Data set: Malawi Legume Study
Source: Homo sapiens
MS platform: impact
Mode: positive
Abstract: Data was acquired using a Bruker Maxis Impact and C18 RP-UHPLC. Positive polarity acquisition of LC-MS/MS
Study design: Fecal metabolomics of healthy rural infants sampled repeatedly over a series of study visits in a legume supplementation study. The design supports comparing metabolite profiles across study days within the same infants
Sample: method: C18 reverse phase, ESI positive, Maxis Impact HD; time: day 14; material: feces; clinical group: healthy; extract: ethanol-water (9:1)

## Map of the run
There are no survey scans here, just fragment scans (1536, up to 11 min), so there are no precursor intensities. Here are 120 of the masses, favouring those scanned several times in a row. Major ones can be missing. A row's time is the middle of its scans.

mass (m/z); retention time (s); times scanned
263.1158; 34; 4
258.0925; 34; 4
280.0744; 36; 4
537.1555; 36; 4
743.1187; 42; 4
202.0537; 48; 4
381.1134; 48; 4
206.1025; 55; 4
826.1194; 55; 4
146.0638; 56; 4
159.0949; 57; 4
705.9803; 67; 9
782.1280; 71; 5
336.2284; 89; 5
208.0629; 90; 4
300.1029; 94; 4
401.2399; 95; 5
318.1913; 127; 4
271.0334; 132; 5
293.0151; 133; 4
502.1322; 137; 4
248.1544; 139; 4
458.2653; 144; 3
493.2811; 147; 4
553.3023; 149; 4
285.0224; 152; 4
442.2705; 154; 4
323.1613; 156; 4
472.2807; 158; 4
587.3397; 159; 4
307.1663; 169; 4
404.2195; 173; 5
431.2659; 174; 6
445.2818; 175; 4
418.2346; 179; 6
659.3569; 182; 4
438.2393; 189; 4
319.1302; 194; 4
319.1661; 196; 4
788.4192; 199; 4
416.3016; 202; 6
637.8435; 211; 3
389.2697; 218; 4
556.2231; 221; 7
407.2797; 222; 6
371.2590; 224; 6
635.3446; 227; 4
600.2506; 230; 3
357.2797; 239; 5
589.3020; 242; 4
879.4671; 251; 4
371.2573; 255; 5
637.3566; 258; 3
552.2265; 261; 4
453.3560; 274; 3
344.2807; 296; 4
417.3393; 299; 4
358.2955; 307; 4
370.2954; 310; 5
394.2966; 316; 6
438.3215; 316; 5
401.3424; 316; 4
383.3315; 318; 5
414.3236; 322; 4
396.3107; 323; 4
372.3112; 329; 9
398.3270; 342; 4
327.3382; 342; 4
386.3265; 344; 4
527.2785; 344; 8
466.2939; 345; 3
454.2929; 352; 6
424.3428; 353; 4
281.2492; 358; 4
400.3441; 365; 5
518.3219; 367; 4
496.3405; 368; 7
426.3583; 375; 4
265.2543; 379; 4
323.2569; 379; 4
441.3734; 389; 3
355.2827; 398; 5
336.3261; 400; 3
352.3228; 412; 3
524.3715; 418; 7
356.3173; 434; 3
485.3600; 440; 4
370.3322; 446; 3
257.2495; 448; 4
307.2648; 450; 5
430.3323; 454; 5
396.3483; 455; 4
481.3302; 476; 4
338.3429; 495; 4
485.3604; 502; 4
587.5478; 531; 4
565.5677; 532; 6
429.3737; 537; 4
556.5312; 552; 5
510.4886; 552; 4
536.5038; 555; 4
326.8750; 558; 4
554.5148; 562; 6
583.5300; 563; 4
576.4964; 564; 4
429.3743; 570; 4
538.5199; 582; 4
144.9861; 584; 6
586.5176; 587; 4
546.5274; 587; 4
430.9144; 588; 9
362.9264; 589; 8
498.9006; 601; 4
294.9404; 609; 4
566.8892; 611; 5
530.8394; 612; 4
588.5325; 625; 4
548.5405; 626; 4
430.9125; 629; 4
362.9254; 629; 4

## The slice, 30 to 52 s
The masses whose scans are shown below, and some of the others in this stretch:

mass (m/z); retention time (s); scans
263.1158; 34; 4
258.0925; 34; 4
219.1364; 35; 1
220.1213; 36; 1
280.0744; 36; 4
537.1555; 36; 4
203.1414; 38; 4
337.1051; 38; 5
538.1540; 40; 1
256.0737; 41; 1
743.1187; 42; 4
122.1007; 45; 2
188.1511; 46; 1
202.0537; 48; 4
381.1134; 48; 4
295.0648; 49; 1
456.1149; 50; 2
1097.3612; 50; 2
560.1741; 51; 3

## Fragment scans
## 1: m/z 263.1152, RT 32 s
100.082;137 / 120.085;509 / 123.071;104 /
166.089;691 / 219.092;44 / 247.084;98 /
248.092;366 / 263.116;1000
Ion formula probably C12H15N4O3+. This scan alone may not settle the call. Some main peaks are unassigned, so the spectrum may be mixed.

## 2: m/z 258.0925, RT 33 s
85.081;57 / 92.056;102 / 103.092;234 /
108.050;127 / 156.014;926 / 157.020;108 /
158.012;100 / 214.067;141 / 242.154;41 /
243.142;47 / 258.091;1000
Ion formula probably C10H16N3O3S+. This scan alone may not settle the call. Some main peaks are unassigned, so the spectrum may be mixed.

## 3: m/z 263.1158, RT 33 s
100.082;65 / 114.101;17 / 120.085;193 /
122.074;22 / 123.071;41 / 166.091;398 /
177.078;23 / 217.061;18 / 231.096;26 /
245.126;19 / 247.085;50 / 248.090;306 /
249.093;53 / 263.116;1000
Ion formula probably C12H15N4O3+. This scan alone may not settle the call.

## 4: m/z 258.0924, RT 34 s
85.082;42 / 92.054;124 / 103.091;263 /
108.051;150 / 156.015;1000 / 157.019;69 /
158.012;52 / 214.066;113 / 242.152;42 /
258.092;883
Ion formula probably C10H16N3O3S+. This scan alone may not settle the call. Some main peaks are unassigned, so the spectrum may be mixed.

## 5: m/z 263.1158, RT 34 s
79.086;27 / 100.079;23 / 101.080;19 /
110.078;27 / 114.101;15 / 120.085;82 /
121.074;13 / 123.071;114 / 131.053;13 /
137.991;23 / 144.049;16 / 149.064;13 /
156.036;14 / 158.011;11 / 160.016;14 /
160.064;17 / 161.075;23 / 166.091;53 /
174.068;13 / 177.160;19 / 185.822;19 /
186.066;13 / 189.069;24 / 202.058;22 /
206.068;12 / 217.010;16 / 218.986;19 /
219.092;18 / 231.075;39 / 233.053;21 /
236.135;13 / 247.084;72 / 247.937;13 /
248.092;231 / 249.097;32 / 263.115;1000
Ion formula probably C12H15N4O3+. This scan alone may not settle the call.

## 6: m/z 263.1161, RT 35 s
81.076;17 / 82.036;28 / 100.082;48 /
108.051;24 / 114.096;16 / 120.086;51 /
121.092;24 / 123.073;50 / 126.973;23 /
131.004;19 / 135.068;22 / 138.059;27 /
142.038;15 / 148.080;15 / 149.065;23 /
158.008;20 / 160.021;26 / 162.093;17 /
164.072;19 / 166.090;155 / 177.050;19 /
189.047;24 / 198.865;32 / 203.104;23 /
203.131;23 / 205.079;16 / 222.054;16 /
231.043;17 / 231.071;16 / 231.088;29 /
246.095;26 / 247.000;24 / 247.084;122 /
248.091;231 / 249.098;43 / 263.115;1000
Ion formula probably C12H15N4O3+. This scan alone may not settle the call.

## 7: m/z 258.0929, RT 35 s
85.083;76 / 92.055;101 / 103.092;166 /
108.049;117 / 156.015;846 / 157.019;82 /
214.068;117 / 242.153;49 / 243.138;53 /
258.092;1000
Ion formula probably C10H16N3O3S+. This scan alone may not settle the call. Some main peaks are unassigned, so the spectrum may be mixed.

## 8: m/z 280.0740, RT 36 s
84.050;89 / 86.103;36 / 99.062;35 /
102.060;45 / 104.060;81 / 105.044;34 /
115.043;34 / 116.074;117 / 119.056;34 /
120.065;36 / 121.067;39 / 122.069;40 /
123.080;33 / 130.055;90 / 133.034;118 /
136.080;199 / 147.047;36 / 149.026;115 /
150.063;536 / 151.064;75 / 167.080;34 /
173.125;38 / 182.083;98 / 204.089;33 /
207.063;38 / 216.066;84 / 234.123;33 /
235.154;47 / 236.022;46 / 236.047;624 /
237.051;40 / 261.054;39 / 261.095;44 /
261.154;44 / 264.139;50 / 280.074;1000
Ion C10H15N3NaO3S+, likely [M+Na]+ of C10H15N3O3S; structure open. This ion alone may not settle the call. Confidence 0.84.
Annotated peaks: 105.044 C6H5N2+ | 120.065 C4H10NO3+ | 121.067 C5H13OS+ | 122.069 C4H9N3Na+ | 123.080 C8H11O+ | 147.047 C6H11O2S+ | 149.026 C5H9O3S+ | 150.063 C5H9N3NaO+ | 167.080 C6H12N2NaO2+ | 280.074 C10H15N3NaO3S+ (precursor)

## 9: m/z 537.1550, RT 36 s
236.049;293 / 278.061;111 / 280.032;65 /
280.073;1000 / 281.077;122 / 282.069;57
Comes out with scan 8, and the two masses fit one molecule, C10H15N3O3S, as [M+Na]+ there and [2M+Na]+ here. From this scan alone: Candidate ion formulas, none certain: C24H29N2O10S+, score 0.08. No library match.

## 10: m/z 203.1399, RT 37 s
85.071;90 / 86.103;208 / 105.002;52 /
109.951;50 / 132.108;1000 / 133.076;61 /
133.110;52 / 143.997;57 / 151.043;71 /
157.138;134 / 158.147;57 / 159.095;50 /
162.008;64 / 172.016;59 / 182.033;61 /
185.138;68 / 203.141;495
Ion formula C9H19N2O3+; adduct and structure open. This scan alone may not settle the call. Some main peaks are unassigned, so the spectrum may be mixed.

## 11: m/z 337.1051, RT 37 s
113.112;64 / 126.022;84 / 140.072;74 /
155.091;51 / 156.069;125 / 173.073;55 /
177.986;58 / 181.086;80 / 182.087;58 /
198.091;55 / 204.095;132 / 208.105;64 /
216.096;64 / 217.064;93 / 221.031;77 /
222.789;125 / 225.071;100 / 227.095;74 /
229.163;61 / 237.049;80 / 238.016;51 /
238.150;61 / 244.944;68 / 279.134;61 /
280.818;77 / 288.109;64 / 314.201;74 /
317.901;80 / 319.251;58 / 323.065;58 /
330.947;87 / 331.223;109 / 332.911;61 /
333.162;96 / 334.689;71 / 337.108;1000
Ion formula probably C18H18NaO5+. This ion alone may not settle the call.

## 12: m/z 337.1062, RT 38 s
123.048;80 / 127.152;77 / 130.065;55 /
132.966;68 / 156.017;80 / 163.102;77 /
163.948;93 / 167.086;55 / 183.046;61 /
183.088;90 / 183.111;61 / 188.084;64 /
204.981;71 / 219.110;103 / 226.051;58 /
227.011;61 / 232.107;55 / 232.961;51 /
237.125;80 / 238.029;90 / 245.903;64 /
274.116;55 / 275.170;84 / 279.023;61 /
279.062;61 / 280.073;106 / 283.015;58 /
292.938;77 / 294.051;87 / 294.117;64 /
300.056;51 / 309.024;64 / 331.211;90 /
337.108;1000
Ion formula probably C18H18NaO5+. This ion alone may not settle the call.

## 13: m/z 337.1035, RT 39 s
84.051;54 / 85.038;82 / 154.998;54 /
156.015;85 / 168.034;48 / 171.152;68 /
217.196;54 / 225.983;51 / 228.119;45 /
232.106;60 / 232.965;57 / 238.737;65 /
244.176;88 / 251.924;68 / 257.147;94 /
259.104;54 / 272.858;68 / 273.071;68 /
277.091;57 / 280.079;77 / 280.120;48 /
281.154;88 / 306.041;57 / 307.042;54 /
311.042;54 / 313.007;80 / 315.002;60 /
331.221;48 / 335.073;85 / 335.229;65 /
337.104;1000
Ion formula probably C18H18NaO5+. This ion alone may not settle the call.

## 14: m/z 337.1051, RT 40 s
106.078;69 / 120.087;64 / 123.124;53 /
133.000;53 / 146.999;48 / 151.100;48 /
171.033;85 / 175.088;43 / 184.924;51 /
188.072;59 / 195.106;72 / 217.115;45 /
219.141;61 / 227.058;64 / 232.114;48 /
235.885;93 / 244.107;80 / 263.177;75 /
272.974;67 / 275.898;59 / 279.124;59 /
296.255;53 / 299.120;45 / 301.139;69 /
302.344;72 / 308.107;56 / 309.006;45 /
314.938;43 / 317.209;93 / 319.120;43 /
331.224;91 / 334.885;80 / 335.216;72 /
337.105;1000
Ion formula probably C18H18NaO5+. This ion alone may not settle the call.

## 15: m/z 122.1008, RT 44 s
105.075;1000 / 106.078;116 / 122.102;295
Ion formula probably C5H16NS+. This scan alone may not settle the call.

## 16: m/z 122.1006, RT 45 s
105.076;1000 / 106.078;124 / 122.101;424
Ion formula probably C5H16NS+. This scan alone may not settle the call.

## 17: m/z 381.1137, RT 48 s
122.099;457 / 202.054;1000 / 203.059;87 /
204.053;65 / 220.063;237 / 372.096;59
Ion formula probably C12H26N2NaO6S2+. Confidence 0.75.
Annotated peaks: 202.054 C8H12NO3S+

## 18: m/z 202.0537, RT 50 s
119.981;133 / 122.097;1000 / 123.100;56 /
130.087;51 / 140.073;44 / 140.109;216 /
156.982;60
Ion C8H12NO3S+, likely [M+H]+ of C8H11NO3S; structure open. This scan alone may not settle the call. Confidence 0.71.
Annotated peaks: 122.097 C8H12N+ | 130.087 C6H12NO2+

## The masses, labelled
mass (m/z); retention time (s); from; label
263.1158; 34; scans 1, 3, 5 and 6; tentatively C12H15N4O3+ (the spectrum may be mixed)
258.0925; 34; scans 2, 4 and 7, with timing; probably [M+H]+ of the molecule that gives 280.0744 (C10H15N3O3S)
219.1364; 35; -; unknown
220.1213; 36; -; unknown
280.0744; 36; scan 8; probably C10H15N3O3S [M+Na]+
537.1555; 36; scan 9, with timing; probably [2M+Na]+ of the molecule that gives 280.0744 (C10H15N3O3S)
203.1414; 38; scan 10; probably C9H19N2O3+ (the spectrum may be mixed)
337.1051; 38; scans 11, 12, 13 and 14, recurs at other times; tentatively C18H18NaO5+ (perhaps background, or a peak's tail)
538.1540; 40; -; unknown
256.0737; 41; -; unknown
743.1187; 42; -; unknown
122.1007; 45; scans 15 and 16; tentatively C5H16NS+
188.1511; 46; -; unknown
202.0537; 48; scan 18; probably C8H11NO3S [M+H]+
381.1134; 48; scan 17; tentatively C12H26N2NaO6S2+
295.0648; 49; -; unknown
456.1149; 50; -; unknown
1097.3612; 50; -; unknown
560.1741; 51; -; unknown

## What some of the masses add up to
- At 36 s, 3 masses probably come from one molecule, C10H15N3O3S: 280.0744 [M+Na]+, 258.0925 [M+H]+ and 537.1555 [2M+Na]+.